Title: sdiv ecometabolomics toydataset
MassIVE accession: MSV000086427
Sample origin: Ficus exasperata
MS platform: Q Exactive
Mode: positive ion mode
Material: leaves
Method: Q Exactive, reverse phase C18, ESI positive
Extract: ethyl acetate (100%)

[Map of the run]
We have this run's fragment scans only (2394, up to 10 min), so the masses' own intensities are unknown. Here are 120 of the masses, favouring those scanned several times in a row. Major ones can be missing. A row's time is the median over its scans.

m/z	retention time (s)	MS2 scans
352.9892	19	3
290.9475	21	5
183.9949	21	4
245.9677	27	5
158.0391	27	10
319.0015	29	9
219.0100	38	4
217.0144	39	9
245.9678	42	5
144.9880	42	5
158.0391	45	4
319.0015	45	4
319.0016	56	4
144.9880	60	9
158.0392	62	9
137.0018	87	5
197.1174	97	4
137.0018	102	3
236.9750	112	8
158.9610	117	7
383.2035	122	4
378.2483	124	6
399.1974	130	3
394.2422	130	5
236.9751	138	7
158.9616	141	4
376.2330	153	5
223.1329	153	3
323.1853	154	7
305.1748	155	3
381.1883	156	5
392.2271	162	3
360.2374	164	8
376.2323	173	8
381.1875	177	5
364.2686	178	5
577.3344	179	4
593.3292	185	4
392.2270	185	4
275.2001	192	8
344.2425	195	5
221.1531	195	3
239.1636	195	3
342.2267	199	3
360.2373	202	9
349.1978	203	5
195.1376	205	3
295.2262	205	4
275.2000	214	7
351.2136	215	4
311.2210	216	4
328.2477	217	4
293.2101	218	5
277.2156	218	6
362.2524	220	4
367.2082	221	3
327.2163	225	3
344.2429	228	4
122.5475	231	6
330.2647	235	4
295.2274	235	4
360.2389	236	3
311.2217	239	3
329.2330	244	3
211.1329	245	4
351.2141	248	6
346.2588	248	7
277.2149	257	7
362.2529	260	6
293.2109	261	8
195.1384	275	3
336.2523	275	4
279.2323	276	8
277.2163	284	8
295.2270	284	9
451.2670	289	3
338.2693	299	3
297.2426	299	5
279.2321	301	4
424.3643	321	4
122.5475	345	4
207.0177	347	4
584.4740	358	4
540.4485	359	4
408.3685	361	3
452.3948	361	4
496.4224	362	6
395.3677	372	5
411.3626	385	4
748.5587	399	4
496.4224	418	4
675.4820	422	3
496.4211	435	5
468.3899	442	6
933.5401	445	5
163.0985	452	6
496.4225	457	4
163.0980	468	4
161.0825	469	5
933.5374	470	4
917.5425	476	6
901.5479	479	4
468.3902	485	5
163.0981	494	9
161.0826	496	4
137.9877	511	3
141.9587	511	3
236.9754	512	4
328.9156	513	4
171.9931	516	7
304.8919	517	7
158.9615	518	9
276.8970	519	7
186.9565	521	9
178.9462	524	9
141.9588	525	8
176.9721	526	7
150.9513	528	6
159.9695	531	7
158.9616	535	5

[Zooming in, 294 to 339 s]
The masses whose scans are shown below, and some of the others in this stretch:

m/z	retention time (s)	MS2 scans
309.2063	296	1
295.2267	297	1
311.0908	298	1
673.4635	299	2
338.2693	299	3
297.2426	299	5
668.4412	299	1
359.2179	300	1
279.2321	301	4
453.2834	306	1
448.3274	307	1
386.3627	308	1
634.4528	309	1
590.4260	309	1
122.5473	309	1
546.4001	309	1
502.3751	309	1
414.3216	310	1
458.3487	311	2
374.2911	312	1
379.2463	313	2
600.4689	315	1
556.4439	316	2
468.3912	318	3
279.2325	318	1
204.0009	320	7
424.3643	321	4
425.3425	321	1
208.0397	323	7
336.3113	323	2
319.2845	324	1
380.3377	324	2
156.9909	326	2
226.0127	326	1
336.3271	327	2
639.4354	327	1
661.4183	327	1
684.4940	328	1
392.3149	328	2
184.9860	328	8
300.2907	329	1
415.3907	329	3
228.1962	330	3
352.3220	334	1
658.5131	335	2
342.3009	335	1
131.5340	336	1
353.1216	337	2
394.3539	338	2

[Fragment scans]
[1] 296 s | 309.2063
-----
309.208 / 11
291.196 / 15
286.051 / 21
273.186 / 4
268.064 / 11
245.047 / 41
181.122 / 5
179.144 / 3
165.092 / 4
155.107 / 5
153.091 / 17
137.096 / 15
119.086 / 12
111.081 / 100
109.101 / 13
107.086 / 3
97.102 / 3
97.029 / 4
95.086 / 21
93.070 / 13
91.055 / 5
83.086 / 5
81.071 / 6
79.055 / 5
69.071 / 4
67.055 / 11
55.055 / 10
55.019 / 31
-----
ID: Ion formula C18H29O4+; adduct and structure open. Confidence 0.99.
Peaks: 309.208 precursor | 291.196 C18H27O3+ loss of H2O | 273.186 C18H25O2+ loss of 2 H2O | 181.122 C11H17O2+ loss of C7H12O2 | 165.092 C10H13O2+ loss of C8H16O2 | 155.107 C9H15O2+ loss of C9H14O2 | 153.091 C9H13O2+ loss of C9H16O2 | 137.096 C9H13O+ loss of C9H16O3 | 119.086 C9H11+ loss of C9H18O4 | 111.081 C7H11O+ loss of C11H18O3 | 109.101 C8H13+ | 95.086 C7H11+ | 93.070 C7H9+ | 91.055 C7H7+ | 83.086 C6H11+ | 81.071 C6H9+ | 79.055 C6H7+ | 69.071 C5H9+ | 67.055 C5H7+ | 55.055 C4H7+ | 55.019 C3H3O+

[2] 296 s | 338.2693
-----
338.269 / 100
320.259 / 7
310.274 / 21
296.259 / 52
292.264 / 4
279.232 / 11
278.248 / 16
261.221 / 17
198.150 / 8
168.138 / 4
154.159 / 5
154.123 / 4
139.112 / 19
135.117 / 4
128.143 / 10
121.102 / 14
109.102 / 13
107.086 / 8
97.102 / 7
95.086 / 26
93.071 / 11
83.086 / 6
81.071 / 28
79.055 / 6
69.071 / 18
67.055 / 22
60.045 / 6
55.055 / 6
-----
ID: Ion formula C20H36NO3+; adduct and structure open. Confidence 1.00.
Peaks: 338.269 precursor | 320.259 C20H34NO2+ loss of H2O | 310.274 C19H36NO2+ loss of CO | 296.259 C18H34NO2+ loss of C2H2O | 292.264 C19H34NO+ loss of CH2O2 | 279.232 C18H31O2+ loss of C2H5NO | 278.248 C18H32NO+ loss of C2H4O2 | 261.221 C18H29O+ loss of C2H7NO2 | 198.150 C11H20NO2+ loss of C9H16O | 168.138 C10H18NO+ loss of C10H18O2 | 154.159 C10H20N+ loss of C10H16O3 | 154.123 C9H16NO+ loss of C11H20O2 | 139.112 C9H15O+ loss of C11H21NO2 | 135.117 C10H15+ | 128.143 C8H18N+ | 121.102 C9H13+ | 109.102 C8H13+ | 107.086 C8H11+ | 97.102 C7H13+ | 95.086 C7H11+ | 93.071 C7H9+ | 83.086 C6H11+ | 81.071 C6H9+ | 79.055 C6H7+ | 69.071 C5H9+ | 67.055 C5H7+ | 60.045 C2H6NO+ | 55.055 C4H7+

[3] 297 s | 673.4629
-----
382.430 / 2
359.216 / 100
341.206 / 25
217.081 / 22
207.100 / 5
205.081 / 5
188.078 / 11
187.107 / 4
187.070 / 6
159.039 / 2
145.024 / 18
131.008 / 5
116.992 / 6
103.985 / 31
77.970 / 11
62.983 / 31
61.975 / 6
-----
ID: Best ion formula, uncertain: C40H65O8+. Another ion of the same compound would help confirm this. Much of the strong signal is not assigned to this ion.

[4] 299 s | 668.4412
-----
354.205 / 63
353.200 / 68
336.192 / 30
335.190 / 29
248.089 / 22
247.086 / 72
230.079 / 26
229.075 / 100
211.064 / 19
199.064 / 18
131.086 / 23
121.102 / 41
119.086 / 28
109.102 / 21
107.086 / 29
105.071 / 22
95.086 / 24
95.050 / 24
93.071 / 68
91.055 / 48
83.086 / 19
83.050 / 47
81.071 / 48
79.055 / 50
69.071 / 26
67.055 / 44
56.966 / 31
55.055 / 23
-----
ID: Low-mass fragments fit 121.102 C9H13+, 119.086 C9H11+, 109.102 C8H13+, 107.086 C8H11+, 105.071 C8H9+, 95.086 C7H11+, 93.071 C7H9+, 91.055 C7H7+, 83.086 C6H11+, 81.071 C6H9+, 79.055 C6H7+, 69.071 C5H9+, 67.055 C5H7+, 55.055 C4H7+. Commonly read as 91.055 (benzyl or tropylium), though other structures fit. No formula scored well. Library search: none.

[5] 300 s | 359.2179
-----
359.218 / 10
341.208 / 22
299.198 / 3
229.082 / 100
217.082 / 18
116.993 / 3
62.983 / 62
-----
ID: Precursor loses H2O to 341.208. Tentative formulas, best first: C20H32NaO4+ 0.14. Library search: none.

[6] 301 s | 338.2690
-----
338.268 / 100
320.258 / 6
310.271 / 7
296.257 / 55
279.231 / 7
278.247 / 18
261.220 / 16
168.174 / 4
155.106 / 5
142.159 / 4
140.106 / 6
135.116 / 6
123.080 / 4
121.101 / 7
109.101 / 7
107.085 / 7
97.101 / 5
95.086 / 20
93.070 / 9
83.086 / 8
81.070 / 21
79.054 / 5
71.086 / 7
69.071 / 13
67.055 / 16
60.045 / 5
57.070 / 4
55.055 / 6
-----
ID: Ion formula C20H36NO3+; adduct and structure open. Confidence 0.99.
Peaks: 338.268 precursor | 320.258 C20H34NO2+ loss of H2O | 310.271 C19H36NO2+ loss of CO | 296.257 C18H34NO2+ loss of C2H2O | 279.231 C18H31O2+ loss of C2H5NO | 278.247 C18H32NO+ loss of C2H4O2 | 261.220 C18H29O+ loss of C2H7NO2 | 168.174 C11H22N+ loss of C9H14O3 | 155.106 C9H15O2+ loss of C11H21NO | 142.159 C9H20N+ loss of C11H16O3 | 140.106 C8H14NO+ loss of C12H22O2 | 135.116 C10H15+ | 123.080 C8H11O+ | 121.101 C9H13+ | 109.101 C8H13+ | 107.085 C8H11+ | 97.101 C7H13+ | 95.086 C7H11+ | 93.070 C7H9+ | 83.086 C6H11+ | 81.070 C6H9+ | 79.054 C6H7+ | 71.086 C5H11+ | 69.071 C5H9+ | 67.055 C5H7+ | 60.045 C2H6NO+ | 57.070 C4H9+ | 55.055 C4H7+

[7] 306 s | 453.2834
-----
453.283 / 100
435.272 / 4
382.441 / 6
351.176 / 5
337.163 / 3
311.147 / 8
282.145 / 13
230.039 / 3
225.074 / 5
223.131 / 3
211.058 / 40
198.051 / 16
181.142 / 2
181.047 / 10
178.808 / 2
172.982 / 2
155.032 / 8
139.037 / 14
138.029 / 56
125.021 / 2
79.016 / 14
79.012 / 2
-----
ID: C23H42NaO7+; most likely C23H42O7 as [M+Na]+. No structure assigned. Confidence 0.90.
Peaks: 453.283 precursor | 435.272 C23H40NaO6+ loss of H2O | 351.176 C17H28NaO6+ loss of C6H14O | 337.163 C16H26NaO6+ loss of C7H16O | 311.147 C14H24NaO6+ loss of C9H18O | 225.074 C9H14NaO5+ | 223.131 C11H20NaO3+ | 211.058 C8H12NaO5+ | 181.047 C7H10NaO4+ | 155.032 C5H8NaO4+ | 139.037 C5H8NaO3+ | 125.021 C4H6NaO3+ | 79.016 C3H4NaO+

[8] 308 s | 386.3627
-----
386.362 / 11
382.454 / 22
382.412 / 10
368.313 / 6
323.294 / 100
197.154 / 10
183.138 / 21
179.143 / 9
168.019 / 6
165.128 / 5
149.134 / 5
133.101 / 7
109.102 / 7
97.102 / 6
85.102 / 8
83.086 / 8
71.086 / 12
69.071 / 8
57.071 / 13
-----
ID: Ion formula C23H48NO3+; adduct and structure open. Confidence 0.99.
Peaks: 386.362 precursor | 323.294 C21H39O2+ | 197.154 C12H21O2+ | 183.138 C11H19O2+ | 179.143 C12H19O+ | 165.128 C11H17O+ | 149.134 C11H17+ | 133.101 C10H13+ | 109.102 C8H13+ | 97.102 C7H13+ | 85.102 C6H13+ | 83.086 C6H11+ | 71.086 C5H11+ | 69.071 C5H9+ | 57.071 C4H9+

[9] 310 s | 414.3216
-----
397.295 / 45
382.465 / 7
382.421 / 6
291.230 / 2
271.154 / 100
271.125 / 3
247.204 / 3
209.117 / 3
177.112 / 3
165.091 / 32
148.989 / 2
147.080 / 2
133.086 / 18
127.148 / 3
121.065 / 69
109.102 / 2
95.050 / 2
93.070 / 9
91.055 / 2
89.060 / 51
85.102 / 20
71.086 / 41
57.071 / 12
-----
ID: Ion formula C23H44NO5+; adduct and structure open. Confidence 1.00.
Peaks: 397.295 C23H41O5+ loss of NH3 | 271.154 C14H23O5+ loss of C9H21N | 165.091 C10H13O2+ | 121.065 C8H9O+ | 93.070 C7H9+ | 85.102 C6H13+ | 71.086 C5H11+ | 57.071 C4H9+

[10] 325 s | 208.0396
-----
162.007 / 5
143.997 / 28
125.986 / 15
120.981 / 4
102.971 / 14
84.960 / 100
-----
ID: Likely calcium adduct ion: CaC7H10N3O2+. Confidence 0.80.

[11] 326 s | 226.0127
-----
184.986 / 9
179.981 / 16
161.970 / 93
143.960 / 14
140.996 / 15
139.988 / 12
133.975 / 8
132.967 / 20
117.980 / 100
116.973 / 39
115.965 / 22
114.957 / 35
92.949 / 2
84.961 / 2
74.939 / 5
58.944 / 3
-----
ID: Reads as inorganic or metal-containing ion. Confidence 0.80.

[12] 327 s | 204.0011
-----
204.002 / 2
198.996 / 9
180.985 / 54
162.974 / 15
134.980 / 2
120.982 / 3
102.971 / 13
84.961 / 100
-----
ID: Reads as inorganic or metal-containing ion. Confidence 0.80.

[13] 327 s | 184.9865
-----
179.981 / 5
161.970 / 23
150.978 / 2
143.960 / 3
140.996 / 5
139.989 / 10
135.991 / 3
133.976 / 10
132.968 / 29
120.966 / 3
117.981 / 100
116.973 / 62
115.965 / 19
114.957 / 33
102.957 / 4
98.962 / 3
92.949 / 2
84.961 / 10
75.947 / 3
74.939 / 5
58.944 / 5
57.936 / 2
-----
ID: Reads as inorganic or metal-containing ion. Confidence 0.80.

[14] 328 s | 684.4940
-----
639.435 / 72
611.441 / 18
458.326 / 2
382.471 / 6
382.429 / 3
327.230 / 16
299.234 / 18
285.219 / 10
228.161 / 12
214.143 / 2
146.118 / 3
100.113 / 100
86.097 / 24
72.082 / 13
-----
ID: Precursor loses C2H7N to 639.435. Low-mass fragments fit 100.113 C6H14N+, 86.097 C5H12N+, 72.082 C4H10N+. Commonly read as 86.097 (leucine or isoleucine immonium), though other structures fit. No formula scored well. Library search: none.

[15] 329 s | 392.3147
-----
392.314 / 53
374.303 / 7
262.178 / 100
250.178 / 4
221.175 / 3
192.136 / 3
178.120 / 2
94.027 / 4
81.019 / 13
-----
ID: C22H43NNaO3+; most likely C22H43NO3 as [M+Na]+. No structure assigned. Another ion of the same compound would help confirm this. Confidence 0.75.
Peaks: 392.314 precursor | 374.303 C22H41NNaO2+ loss of H2O | 262.178 C14H25NNaO2+ loss of C8H18O | 250.178 C13H25NNaO2+ loss of C9H18O | 94.027 C3H5NNaO+

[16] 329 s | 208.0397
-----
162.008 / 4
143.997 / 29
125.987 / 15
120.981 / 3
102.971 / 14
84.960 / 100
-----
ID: Reads as inorganic or metal-containing ion. Confidence 0.80.

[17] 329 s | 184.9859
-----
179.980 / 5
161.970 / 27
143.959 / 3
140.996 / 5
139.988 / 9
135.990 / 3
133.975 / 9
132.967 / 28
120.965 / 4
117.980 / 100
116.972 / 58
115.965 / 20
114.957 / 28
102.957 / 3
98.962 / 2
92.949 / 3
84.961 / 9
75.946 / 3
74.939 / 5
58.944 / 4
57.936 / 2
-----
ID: Reads as inorganic or metal-containing ion. Confidence 0.80.

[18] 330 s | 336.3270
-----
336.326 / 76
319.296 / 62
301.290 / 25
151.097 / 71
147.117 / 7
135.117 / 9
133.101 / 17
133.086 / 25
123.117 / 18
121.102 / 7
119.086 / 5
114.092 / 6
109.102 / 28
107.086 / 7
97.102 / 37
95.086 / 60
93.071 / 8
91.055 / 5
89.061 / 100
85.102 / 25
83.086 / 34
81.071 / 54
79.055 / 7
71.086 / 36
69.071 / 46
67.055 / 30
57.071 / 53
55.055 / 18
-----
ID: Best ion formula, uncertain: C22H42NO+. Confidence 0.87.
Peaks: 336.326 precursor | 301.290 C22H37+ loss of H2O + NH3 | 147.117 C11H15+ | 135.117 C10H15+ | 133.101 C10H13+ | 123.117 C9H15+ | 121.102 C9H13+ | 119.086 C9H11+ | 114.092 C6H12NO+ | 109.102 C8H13+ | 107.086 C8H11+ | 97.102 C7H13+ | 95.086 C7H11+ | 93.071 C7H9+ | 91.055 C7H7+ | 85.102 C6H13+ | 83.086 C6H11+ | 81.071 C6H9+ | 79.055 C6H7+ | 71.086 C5H11+ | 69.071 C5H9+ | 67.055 C5H7+ | 57.071 C4H9+ | 55.055 C4H7+

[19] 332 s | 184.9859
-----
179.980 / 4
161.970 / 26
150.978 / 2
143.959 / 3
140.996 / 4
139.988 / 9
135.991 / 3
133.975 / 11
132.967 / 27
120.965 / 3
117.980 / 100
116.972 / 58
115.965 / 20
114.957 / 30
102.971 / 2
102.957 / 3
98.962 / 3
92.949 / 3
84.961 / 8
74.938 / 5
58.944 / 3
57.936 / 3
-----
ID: Reads as inorganic or metal-containing ion. Confidence 0.80.

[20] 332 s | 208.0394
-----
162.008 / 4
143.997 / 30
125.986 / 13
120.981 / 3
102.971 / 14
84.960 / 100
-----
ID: Likely calcium adduct ion: CaC7H10N3O2+. Confidence 0.80.

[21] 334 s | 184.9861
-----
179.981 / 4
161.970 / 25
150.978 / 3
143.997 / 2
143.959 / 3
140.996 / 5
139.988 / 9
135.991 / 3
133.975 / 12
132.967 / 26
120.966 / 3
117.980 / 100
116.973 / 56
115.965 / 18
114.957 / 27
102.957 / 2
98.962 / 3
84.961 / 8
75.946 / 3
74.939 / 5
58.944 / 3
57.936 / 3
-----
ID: Reads as inorganic or metal-containing ion. Confidence 0.80.

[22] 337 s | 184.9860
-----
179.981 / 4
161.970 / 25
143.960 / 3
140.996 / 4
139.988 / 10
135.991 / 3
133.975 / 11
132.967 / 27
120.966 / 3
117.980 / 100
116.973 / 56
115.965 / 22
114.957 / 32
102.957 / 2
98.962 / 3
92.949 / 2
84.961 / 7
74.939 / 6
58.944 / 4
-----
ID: Reads as inorganic or metal-containing ion. Confidence 0.80.

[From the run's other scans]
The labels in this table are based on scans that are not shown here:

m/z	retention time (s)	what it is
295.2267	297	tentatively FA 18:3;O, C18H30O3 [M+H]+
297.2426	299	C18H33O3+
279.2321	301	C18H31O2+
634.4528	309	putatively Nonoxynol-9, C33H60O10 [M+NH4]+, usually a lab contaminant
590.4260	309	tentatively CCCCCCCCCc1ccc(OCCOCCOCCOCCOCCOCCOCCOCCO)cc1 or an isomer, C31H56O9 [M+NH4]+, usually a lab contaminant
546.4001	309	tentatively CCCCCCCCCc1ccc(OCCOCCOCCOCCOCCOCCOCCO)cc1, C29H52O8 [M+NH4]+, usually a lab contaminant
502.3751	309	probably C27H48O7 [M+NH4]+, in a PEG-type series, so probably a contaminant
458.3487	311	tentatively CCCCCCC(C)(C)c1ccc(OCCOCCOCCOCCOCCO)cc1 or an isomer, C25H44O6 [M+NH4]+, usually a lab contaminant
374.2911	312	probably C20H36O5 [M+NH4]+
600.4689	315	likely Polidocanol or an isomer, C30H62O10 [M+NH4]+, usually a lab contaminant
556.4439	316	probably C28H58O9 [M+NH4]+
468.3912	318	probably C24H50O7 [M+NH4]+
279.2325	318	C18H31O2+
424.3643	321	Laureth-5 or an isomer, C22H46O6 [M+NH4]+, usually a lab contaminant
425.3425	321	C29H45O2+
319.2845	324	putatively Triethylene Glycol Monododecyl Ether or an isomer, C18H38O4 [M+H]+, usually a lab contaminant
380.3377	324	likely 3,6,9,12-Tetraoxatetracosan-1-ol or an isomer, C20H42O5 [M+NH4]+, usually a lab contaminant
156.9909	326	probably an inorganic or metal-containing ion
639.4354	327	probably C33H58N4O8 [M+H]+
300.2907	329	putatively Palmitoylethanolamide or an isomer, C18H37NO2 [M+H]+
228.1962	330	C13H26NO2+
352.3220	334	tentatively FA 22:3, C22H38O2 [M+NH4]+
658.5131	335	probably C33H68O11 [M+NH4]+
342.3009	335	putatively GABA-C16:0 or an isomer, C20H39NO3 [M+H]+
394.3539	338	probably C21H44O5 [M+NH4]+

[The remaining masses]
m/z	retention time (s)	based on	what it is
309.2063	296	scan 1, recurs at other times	C18H29O4+ (perhaps background, or a peak's tail)
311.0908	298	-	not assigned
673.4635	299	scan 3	tentatively C40H65O8+ (the spectrum may be mixed)
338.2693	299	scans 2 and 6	C20H36NO3+
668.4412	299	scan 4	not assigned
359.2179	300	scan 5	not assigned
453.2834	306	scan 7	probably C23H42O7 [M+Na]+
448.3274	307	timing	probably [M+NH4]+ of the molecule that gives 453.2834 (C23H42O7)
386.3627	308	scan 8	C23H48NO3+
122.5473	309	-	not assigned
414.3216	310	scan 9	C23H44NO5+, in a PEG-type series, so probably a contaminant
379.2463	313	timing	probably [M+Na]+ of the molecule that gives 374.2911 (C20H36O5)
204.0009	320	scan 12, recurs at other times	probably an inorganic or metal-containing ion (perhaps background, or a peak's tail)
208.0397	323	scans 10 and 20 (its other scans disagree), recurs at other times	probably a calcium adduct ion (perhaps background, or a peak's tail)
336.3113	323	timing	probably [M+NH4]+ of the molecule that gives 319.2845 (putatively Triethylene Glycol Monododecyl Ether or an isomer), usually a lab contaminant
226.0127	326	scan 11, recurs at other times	probably an inorganic or metal-containing ion (perhaps background, or a peak's tail)
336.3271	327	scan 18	tentatively C22H42NO+
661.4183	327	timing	probably [M+Na]+ of the molecule that gives 639.4354 (C33H58N4O8)
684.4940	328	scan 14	not assigned
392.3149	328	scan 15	probably C22H43NO3 [M+Na]+
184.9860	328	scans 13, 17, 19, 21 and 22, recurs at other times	probably an inorganic or metal-containing ion (perhaps background, or a peak's tail)
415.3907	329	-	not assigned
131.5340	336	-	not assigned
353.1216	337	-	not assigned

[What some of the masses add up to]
- At 306 s, 2 masses probably come from one molecule, C23H42O7: 453.2834 [M+Na]+ and 448.3274 [M+NH4]+.
- At 312 s, 2 masses probably come from one molecule, C20H36O5: 374.2911 [M+NH4]+ and 379.2463 [M+Na]+.
- At 324 s, 2 masses probably come from one molecule, putatively Triethylene Glycol Monododecyl Ether or an isomer (C18H38O4), usually a lab contaminant: 319.2845 [M+H]+ and 336.3113 [M+NH4]+.
- At 327 s, 2 masses probably come from one molecule, C33H58N4O8: 639.4354 [M+H]+ and 661.4183 [M+Na]+.